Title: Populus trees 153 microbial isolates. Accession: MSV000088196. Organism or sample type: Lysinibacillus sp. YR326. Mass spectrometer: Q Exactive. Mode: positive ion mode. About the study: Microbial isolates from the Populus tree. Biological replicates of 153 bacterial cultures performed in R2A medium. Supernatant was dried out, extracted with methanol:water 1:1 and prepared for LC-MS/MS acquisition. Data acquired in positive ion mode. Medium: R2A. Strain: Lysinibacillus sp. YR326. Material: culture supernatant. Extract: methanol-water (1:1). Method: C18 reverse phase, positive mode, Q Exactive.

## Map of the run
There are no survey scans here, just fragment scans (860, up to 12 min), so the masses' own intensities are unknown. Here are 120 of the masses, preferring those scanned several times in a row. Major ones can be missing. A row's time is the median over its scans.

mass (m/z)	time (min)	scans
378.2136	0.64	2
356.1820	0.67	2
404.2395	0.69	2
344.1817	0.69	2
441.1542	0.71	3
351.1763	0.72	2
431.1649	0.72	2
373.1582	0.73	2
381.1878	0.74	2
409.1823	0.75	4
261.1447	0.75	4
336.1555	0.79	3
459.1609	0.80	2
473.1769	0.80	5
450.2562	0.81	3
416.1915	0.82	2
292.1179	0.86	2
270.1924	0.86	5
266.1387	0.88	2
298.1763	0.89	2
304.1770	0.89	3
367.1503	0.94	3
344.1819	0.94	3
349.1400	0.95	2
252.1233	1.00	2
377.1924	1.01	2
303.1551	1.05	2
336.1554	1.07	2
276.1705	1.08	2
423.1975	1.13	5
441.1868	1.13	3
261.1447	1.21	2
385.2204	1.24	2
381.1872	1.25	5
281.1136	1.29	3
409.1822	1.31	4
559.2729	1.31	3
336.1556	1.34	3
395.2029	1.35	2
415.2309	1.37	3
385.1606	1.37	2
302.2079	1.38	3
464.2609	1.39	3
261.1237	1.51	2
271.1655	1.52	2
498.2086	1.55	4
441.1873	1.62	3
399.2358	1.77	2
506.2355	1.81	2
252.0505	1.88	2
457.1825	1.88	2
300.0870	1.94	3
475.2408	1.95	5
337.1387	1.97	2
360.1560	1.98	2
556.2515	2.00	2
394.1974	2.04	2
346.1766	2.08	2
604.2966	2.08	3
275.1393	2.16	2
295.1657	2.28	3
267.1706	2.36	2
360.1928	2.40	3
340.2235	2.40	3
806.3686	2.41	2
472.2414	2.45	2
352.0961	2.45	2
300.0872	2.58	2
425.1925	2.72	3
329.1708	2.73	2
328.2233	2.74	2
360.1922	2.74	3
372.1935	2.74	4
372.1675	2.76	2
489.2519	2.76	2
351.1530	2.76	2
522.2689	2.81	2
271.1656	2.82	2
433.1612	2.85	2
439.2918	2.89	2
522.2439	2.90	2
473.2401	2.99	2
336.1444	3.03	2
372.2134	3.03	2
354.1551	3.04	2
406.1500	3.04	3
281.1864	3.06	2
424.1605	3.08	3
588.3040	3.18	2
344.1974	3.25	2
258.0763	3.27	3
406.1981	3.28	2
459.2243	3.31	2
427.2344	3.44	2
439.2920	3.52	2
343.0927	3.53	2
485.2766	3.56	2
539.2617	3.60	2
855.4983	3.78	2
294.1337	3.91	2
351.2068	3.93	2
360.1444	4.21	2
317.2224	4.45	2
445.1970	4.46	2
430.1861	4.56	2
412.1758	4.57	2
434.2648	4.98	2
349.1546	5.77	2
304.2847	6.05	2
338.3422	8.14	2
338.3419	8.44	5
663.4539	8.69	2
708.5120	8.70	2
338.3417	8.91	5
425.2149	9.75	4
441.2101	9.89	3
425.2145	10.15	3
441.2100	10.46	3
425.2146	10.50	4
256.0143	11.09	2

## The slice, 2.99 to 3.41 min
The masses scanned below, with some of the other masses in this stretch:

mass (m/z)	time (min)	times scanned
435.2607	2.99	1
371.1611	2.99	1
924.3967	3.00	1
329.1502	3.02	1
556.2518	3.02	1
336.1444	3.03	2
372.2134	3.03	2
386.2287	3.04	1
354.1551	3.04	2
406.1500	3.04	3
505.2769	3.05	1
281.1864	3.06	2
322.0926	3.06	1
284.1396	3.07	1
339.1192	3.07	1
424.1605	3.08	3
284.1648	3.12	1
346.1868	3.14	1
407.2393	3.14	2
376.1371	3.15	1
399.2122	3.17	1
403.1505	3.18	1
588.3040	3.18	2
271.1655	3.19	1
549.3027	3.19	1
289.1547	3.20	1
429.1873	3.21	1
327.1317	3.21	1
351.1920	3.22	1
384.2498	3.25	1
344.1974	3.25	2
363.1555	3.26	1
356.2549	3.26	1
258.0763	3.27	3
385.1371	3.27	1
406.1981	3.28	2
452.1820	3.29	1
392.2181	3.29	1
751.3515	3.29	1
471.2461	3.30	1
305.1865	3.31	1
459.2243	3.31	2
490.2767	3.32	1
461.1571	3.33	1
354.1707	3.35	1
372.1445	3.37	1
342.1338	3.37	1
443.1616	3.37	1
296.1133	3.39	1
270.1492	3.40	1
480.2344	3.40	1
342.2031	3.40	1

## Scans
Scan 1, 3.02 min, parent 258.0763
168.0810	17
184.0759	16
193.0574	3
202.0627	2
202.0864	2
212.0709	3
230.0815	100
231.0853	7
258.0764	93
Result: The ion is C14H12NO4+. Confidence 1.00.
Assigned peaks:
258.0764 precursor
230.0815 C13H12NO3+
184.0759 C12H10NO+
168.0810 C12H10N+

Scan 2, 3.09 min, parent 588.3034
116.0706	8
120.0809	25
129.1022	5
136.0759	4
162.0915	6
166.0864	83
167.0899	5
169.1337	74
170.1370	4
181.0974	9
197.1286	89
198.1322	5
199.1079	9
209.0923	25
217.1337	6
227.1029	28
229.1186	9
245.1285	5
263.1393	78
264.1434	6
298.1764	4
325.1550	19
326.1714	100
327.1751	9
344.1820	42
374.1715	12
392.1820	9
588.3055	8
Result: [M+H]+ of C29H41N5O8; probably CC(C)C(NC(=O)C1CCCN1)C(=O)NC(CCC(=O)O)C(=O)N1CCCC1C(=O)NC(Cc1ccccc1)C(=O)O or a near isomer. Confidence 0.78. Class: Polypeptides.
Assigned peaks:
588.3055 precursor
392.1820 C19H26N3O6+
374.1715 C19H24N3O5+
344.1820 C15H26N3O6+
326.1714 C15H24N3O5+
325.1550 C19H21N2O3+
298.1764 C14H24N3O4+
263.1393 C14H19N2O3+
245.1285 C14H17N2O2+
229.1186 C10H17N2O4+
227.1029 C10H15N2O4+
217.1337 C13H17N2O+
209.0923 C10H13N2O3+
199.1079 C9H15N2O3+
197.1286 C10H17N2O2+
181.0974 C9H13N2O2+
169.1337 C9H17N2O+
166.0864 C9H12NO2+
162.0915 C10H12NO+
129.1022 C6H13N2O+
116.0706 C5H10NO2+

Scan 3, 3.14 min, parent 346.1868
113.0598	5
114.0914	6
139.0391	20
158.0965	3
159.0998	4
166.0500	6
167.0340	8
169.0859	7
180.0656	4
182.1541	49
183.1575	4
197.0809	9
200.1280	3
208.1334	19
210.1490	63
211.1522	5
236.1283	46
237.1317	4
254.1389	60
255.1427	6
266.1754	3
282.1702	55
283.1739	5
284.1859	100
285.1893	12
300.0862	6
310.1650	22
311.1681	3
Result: The ion is C16H28NO7+. Confidence 0.95.
Assigned peaks:
310.1650 C16H24NO5+
284.1859 C15H26NO4+
282.1702 C15H24NO4+
254.1389 C13H20NO4+
236.1283 C13H18NO3+
210.1490 C12H20NO2+
208.1334 C12H18NO2+
197.0809 C10H13O4+
182.1541 C11H20NO+
169.0859 C9H13O3+
167.0340 C8H7O4+
166.0500 C8H8NO3+
139.0391 C7H7O3+
114.0914 C6H12NO+
113.0598 C6H9O2+

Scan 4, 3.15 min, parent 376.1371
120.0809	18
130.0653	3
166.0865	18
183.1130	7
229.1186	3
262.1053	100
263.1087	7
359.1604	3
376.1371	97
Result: Likely formula C17H23NO7 ([M+Na]+, ion C17H23NNaO7+). Confidence 0.86.
Assigned peaks:
376.1371 precursor
262.1053 C12H17NNaO4+
166.0865 C9H12NO2+

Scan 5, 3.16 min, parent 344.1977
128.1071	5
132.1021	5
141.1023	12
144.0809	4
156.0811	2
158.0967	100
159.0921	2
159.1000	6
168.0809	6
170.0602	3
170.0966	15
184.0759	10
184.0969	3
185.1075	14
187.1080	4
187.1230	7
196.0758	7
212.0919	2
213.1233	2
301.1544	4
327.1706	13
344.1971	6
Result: Likely formula C19H25N3O3 ([M+H]+, ion C19H26N3O3+). Confidence 1.00.
Structure candidates for C19H25N3O3 [M+H]+, most likely first:
11% CCC(C)C(NC(=O)C1Cc2c([nH]c3ccccc23)C(C)N1)C(=O)O (in silico)
3% CC(C)CC(NC(=O)C1Cc2c([nH]c3ccccc23)C(C)N1)C(=O)O (in silico)
86% none of these
Assigned peaks:
344.1971 precursor
327.1706 C19H23N2O3+
196.0758 C13H10NO+
187.1230 C12H15N2+
187.1080 C8H15N2O3+
185.1075 C12H13N2+
184.0759 C12H10NO+
170.0966 C12H12N+
168.0809 C12H10N+
158.0967 C11H12N+
144.0809 C10H10N+
141.1023 C7H13N2O+
132.1021 C6H14NO2+
128.1071 C7H14NO+

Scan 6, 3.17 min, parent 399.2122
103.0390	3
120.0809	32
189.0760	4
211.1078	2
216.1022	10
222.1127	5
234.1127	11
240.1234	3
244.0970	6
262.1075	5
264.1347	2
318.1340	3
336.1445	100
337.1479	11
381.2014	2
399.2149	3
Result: Best ion formula, uncertain: C19H31N2O7+. Confidence 0.55.
Assigned peaks:
399.2149 precursor
336.1445 C17H22NO6+
234.1127 C13H16NO3+
222.1127 C12H16NO3+
216.1022 C13H14NO2+

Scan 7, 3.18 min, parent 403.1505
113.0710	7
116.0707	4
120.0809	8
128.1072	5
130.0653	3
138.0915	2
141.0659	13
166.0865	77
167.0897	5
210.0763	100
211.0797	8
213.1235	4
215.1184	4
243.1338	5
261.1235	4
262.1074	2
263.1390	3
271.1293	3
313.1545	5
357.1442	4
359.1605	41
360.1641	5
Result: Likely formula C20H22N2O7 ([M+H]+, ion C20H23N2O7+). Confidence 0.87. Class: Carboxylic acids and derivatives.
Assigned peaks:
359.1605 C19H23N2O5+
313.1545 C18H21N2O3+
215.1184 C13H15N2O+
210.0763 C10H12NO4+
166.0865 C9H12NO2+
141.0659 C6H9N2O2+
128.1072 C7H14NO+
113.0710 C5H9N2O+

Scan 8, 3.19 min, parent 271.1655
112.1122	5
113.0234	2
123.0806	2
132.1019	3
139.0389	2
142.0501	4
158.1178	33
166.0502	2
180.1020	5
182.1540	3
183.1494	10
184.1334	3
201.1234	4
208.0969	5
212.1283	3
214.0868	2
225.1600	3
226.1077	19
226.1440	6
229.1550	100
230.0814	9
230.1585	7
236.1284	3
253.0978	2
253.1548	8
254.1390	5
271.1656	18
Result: Likely formula C13H22N2O4 ([M+H]+, ion C13H23N2O4+). Confidence 0.83. Class: Carboxylic acids and derivatives.
Assigned peaks:
271.1656 precursor
254.1390 C13H20NO4+
253.1548 C13H21N2O3+
229.1550 C11H21N2O3+
226.1440 C12H20NO3+
226.1077 C11H16NO4+
208.0969 C11H14NO3+
183.1494 C10H19N2O+
180.1020 C10H14NO2+
158.1178 C8H16NO2+
142.0501 C6H8NO3+
112.1122 C7H14N+

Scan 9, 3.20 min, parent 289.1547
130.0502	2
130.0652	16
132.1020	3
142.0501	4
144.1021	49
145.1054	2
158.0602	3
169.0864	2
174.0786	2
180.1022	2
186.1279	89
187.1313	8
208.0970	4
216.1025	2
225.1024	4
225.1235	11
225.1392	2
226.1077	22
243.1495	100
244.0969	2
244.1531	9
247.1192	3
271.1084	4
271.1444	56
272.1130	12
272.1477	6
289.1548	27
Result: Likely formula C16H20N2O3 ([M+H]+, ion C16H21N2O3+). Confidence 1.00. Class: Carboxylic acids and derivatives.
Assigned peaks:
289.1548 precursor
271.1444 C16H19N2O2+
243.1495 C15H19N2O+
225.1235 C11H17N2O3+
225.1024 C14H13N2O+
208.0970 C11H14NO3+
186.1279 C13H16N+
144.1021 C7H14NO2+
142.0501 C6H8NO3+
130.0652 C9H8N+

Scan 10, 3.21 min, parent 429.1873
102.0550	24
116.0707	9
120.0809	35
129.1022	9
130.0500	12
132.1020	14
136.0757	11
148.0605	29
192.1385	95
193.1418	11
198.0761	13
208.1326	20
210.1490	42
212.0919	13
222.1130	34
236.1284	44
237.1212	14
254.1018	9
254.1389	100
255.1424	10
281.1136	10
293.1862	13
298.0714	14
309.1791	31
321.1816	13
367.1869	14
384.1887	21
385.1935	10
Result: Formula candidates: C19H29N2O9+ 0.88. If right, neutral C19H28N2O9, [M+H]+. Assuming C19H29N2O9+: assigned ions: 367.1869 C18H27N2O6+, 321.1816 C17H25N2O4+, 298.0714 C16H12NO5+, 293.1862 C16H25N2O3+, 281.1136 C13H17N2O5+, 254.1389 C13H20NO4+, 254.1018 C12H16NO5+, 236.1284 C13H18NO3+, 222.1130 C12H16NO3+, 212.0919 C10H14NO4+, 210.1490 C12H20NO2+, 208.1326 C12H18NO2+, 198.0761 C9H12NO4+, 192.1385 C12H18NO+, 148.0605 C5H10NO4+, 136.0757 C8H10NO+, 132.1020 C6H14NO2+, 130.0500 C5H8NO3+, 129.1022 C6H13N2O+, 116.0707 C5H10NO2+, 102.0550 C4H8NO2+.

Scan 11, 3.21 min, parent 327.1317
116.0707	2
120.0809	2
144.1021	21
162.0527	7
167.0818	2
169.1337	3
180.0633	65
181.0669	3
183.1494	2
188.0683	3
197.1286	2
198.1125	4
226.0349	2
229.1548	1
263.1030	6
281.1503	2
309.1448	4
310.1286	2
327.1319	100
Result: Likely formula C16H20N2O4 ([M+Na]+, ion C16H20N2NaO4+). Confidence 0.89.
Assigned peaks:
327.1319 precursor
263.1030 C13H15N2O4+
198.1125 C10H16NO3+
188.0683 C9H11NNaO2+
180.0633 C7H11NNaO3+
169.1337 C9H17N2O+
162.0527 C7H9NNaO2+
144.1021 C7H14NO2+

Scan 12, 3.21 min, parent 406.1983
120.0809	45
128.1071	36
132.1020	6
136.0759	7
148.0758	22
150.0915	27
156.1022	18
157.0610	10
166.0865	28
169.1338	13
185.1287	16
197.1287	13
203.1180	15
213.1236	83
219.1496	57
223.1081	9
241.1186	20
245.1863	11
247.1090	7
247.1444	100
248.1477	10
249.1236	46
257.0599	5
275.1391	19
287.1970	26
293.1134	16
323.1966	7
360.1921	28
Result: Likely formula C20H27N3O6 ([M+H]+, ion C20H28N3O6+). Confidence 0.97.
Assigned peaks:
360.1921 C19H26N3O4+
323.1966 C17H27N2O4+
293.1134 C14H17N2O5+
275.1391 C15H19N2O3+
249.1236 C13H17N2O3+
247.1444 C14H19N2O2+
241.1186 C11H17N2O4+
223.1081 C11H15N2O3+
219.1496 C13H19N2O+
213.1236 C10H17N2O3+
203.1180 C12H15N2O+
197.1287 C10H17N2O2+
185.1287 C9H17N2O2+
169.1338 C9H17N2O+
166.0865 C9H12NO2+
157.0610 C6H9N2O3+
156.1022 C8H14NO2+
150.0915 C9H12NO+
148.0758 C9H10NO+
136.0759 C8H10NO+
132.1020 C6H14NO2+
128.1071 C7H14NO+

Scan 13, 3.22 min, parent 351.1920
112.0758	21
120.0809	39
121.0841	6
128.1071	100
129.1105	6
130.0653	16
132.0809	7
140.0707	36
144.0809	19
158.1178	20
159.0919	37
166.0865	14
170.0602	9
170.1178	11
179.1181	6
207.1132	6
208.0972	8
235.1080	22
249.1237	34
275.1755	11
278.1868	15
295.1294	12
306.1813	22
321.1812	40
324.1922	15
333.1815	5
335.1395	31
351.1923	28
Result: Best ion formula, uncertain: C18H27N2O5+. Confidence 0.85.
Assigned peaks:
351.1923 precursor
333.1815 C18H25N2O4+
321.1812 C17H25N2O4+
295.1294 C14H19N2O5+
278.1868 C17H26O3+•
275.1755 C16H23N2O2+
249.1237 C13H17N2O3+
235.1080 C12H15N2O3+
208.0972 C11H14NO3+
207.1132 C11H15N2O2+
179.1181 C10H15N2O+
170.1178 C9H16NO2+
170.0602 C11H8NO+
166.0865 C9H12NO2+
159.0919 C10H11N2+
158.1178 C8H16NO2+
144.0809 C10H10N+
140.0707 C7H10NO2+
132.0809 C9H10N+
130.0653 C9H8N+
128.1071 C7H14NO+
112.0758 C6H10NO+

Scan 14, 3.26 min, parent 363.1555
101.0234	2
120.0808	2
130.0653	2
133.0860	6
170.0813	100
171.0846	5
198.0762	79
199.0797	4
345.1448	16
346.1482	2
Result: Likely formula C18H22N2O6 ([M+H]+, ion C18H23N2O6+). Confidence 0.99. Class: Carboxylic acids and derivatives.
Structure candidates for C18H22N2O6 [M+H]+, most likely first:
19% O=C(O)CCC(=O)N1CCCC1C(=O)NC(Cc1ccccc1)C(=O)O (in silico)
81% none of these
Assigned peaks:
345.1448 C18H21N2O5+
198.0762 C9H12NO4+
170.0813 C8H12NO3+
133.0860 C6H13O3+

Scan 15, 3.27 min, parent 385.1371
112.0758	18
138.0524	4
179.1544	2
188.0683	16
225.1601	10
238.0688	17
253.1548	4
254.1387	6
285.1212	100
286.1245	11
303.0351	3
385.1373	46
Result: Appears at about the same time as scan 14, and the two masses fit one molecule, C18H22N2O6, as [M+H]+ there and [M+Na]+ here. The ion is then C18H22N2NaO6+.
Structure candidates for C18H22N2O6 [M+Na]+, most likely first:
17% O=C(O)CCC(=O)N1CCCC1C(=O)NC(Cc1ccccc1)C(=O)O (in silico)
83% none of these
Assigned peaks:
385.1373 precursor
285.1212 C14H18N2NaO3+
254.1387 C13H20NO4+
238.0688 C9H13NNaO5+
188.0683 C9H11NNaO2+
112.0758 C6H10NO+

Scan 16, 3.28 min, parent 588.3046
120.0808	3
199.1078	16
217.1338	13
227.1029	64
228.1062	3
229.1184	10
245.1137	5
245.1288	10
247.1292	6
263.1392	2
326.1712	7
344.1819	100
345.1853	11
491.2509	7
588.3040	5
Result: Likely formula C29H41N5O8 ([M+H]+, ion C29H42N5O8+). Confidence 0.96. Class: Polypeptides.
Assigned peaks:
588.3040 precursor
491.2509 C24H35N4O7+
344.1819 C15H26N3O6+
326.1712 C15H24N3O5+
247.1292 C10H19N2O5+
245.1288 C14H17N2O2+
245.1137 C10H17N2O5+
229.1184 C10H17N2O4+
227.1029 C10H15N2O4+
217.1338 C13H17N2O+
199.1078 C9H15N2O3+

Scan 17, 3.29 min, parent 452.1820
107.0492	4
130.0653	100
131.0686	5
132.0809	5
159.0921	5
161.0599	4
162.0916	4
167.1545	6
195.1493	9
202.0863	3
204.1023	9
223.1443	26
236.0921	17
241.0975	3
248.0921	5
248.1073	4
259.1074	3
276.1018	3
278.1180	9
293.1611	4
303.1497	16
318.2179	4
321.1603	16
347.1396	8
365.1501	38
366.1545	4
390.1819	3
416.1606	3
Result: Formula candidates: C24H26N3O6+ 0.79. If right, neutral C24H25N3O6, [M+H]+. Assuming C24H26N3O6+: peaks explained: 365.1501 C21H21N2O4+, 347.1396 C21H19N2O3+, 321.1603 C20H21N2O2+, 303.1497 C20H19N2O+, 278.1180 C18H16NO2+, 248.0921 C13H14NO4+, 236.0921 C12H14NO4+, 223.1443 C12H19N2O2+, 204.1023 C12H14NO2+, 195.1493 C11H19N2O+, 167.1545 C10H19N2+, 162.0916 C10H12NO+, 159.0921 C10H11N2+, 132.0809 C9H10N+, 130.0653 C9H8N+, 107.0492 C7H7O+.

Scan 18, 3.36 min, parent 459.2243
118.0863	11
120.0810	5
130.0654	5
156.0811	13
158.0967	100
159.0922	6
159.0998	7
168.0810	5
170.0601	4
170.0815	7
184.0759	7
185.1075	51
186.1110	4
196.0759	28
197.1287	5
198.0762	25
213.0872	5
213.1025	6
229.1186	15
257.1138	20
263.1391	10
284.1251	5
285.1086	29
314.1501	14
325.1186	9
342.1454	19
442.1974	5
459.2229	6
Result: Likely formula C23H30N4O6 ([M+H]+, ion C23H31N4O6+). Confidence 0.98. Class: Carboxylic acids and derivatives.
Assigned peaks:
459.2229 precursor
442.1974 C23H28N3O6+
342.1454 C18H20N3O4+
325.1186 C18H17N2O4+
314.1501 C17H20N3O3+
285.1086 C12H17N2O6+
284.1251 C12H18N3O5+
263.1391 C14H19N2O3+
257.1138 C11H17N2O5+
229.1186 C10H17N2O4+
213.1025 C13H13N2O+
213.0872 C9H13N2O4+
198.0762 C9H12NO4+
197.1287 C10H17N2O2+
196.0759 C13H10NO+
185.1075 C12H13N2+
184.0759 C12H10NO+
170.0815 C8H12NO3+
170.0601 C11H8NO+
168.0810 C12H10N+
159.0922 C10H11N2+
158.0967 C11H12N+
156.0811 C11H10N+
130.0654 C9H8N+
118.0863 C5H12NO2+

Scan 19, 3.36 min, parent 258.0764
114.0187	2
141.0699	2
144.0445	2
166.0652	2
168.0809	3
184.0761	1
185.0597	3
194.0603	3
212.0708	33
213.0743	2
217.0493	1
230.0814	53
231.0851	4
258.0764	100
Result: Likely formula C14H11NO4 ([M+H]+, ion C14H12NO4+). Confidence 1.00.
Assigned peaks:
258.0764 precursor
230.0814 C13H12NO3+
212.0708 C13H10NO2+
194.0603 C13H8NO+
185.0597 C12H9O2+
168.0809 C12H10N+
166.0652 C12H8N+

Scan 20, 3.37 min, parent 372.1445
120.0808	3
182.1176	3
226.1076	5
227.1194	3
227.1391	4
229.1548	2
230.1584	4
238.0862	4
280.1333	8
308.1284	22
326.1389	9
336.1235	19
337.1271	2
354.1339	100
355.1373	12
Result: Likely formula C20H21NO6 ([M+H]+, ion C20H22NO6+). Confidence 0.95.
Assigned peaks:
354.1339 C20H20NO5+
336.1235 C20H18NO4+
326.1389 C19H20NO4+
308.1284 C19H18NO3+
280.1333 C18H18NO2+
226.1076 C11H16NO4+

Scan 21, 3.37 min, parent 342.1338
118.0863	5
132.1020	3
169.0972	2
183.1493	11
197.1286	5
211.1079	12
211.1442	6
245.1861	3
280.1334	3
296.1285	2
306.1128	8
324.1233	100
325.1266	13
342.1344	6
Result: Best ion formula, uncertain: C19H20NO5+. Confidence 0.83.
Assigned peaks:
342.1344 precursor
324.1233 C19H18NO4+
306.1128 C19H16NO3+
118.0863 C5H12NO2+

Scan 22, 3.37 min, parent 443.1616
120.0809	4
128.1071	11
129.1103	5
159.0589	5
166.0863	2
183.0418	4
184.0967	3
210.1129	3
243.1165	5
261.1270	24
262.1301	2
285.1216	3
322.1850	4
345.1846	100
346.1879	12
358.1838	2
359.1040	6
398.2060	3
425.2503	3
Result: Likely formula C16H31N2O8PS ([M+H]+, ion C16H32N2O8PS+). Confidence 0.90. Class: Carboxylic acids and derivatives.
Structure candidates for C16H31N2O8PS [M+H]+, most likely first:
13% CCCCC(=O)SCCNC(=O)CCNC(=O)C(O)C(C)(C)COP(=O)(O)O (in silico)
6% CC(C)CC(=O)SCCNC(=O)CCNC(=O)C(O)C(C)(C)COP(=O)(O)O (in silico)
81% none of these
Assigned peaks:
359.1040 C11H24N2O7PS+
345.1846 C16H29N2O4S+
261.1270 C11H21N2O3S+
243.1165 C11H19N2O2S+
159.0589 C6H11N2OS+
128.1071 C7H14NO+

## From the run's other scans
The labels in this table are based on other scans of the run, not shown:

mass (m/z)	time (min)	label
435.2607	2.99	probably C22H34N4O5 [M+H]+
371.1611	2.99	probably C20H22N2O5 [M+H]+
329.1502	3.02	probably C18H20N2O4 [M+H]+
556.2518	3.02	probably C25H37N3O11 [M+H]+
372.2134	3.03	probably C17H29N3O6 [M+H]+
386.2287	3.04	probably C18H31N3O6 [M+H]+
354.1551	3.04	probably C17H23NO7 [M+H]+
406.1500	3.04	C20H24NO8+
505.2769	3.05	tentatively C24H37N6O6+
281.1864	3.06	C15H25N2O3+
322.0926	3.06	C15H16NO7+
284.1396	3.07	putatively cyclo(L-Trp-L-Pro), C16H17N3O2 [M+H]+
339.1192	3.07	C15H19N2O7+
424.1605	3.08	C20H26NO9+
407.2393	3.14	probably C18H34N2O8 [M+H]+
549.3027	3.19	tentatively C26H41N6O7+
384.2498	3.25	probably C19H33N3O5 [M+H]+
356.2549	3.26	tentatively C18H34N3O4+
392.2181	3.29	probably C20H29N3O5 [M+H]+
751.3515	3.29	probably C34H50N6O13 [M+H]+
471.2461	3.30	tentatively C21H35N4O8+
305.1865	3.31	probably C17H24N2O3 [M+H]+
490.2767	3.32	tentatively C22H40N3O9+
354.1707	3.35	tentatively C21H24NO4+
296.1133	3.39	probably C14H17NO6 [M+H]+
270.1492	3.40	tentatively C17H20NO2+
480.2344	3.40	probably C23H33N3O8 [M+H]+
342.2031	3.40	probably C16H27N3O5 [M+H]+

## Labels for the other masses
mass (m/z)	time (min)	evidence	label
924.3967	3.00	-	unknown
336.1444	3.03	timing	probably [M+H-H2O]+ of the molecule that gives 354.1551 (C17H23NO7)
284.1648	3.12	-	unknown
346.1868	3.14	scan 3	C16H28NO7+
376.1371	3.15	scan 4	probably C17H23NO7 [M+Na]+
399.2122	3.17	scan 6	tentatively C19H31N2O7+
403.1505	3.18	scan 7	probably C20H22N2O7 [M+H]+
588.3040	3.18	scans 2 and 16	likely CC(C)C(NC(=O)C1CCCN1)C(=O)NC(CCC(=O)O)C(=O)N1CCCC1C(=O)NC(Cc1ccccc1)C(=O)O or an isomer, C29H41N5O8 [M+H]+
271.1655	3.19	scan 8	probably C13H22N2O4 [M+H]+
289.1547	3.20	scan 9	probably C16H20N2O3 [M+H]+
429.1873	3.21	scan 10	unknown
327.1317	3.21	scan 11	probably C16H20N2O4 [M+Na]+
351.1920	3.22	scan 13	tentatively C18H27N2O5+
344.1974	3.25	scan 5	probably C19H25N3O3 [M+H]+
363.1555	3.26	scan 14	probably C18H22N2O6 [M+H]+
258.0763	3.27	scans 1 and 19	probably C14H11NO4 [M+H]+
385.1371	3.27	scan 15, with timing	probably [M+Na]+ of the molecule that gives 363.1555 (C18H22N2O6)
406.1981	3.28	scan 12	probably C20H27N3O6 [M+H]+
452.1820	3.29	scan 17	unknown
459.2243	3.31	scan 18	probably C23H30N4O6 [M+H]+
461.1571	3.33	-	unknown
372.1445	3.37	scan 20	probably C20H21NO6 [M+H]+
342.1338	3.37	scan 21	tentatively C19H20NO5+
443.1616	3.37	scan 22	probably C16H31N2O8PS [M+H]+

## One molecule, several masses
- At 3.04 min, 2 masses probably come from one molecule, C17H23NO7: 354.1551 [M+H]+ and 336.1444 [M+H-H2O]+.
- At 3.26 min, 2 masses probably come from one molecule, C18H22N2O6: 363.1555 [M+H]+ and 385.1371 [M+Na]+.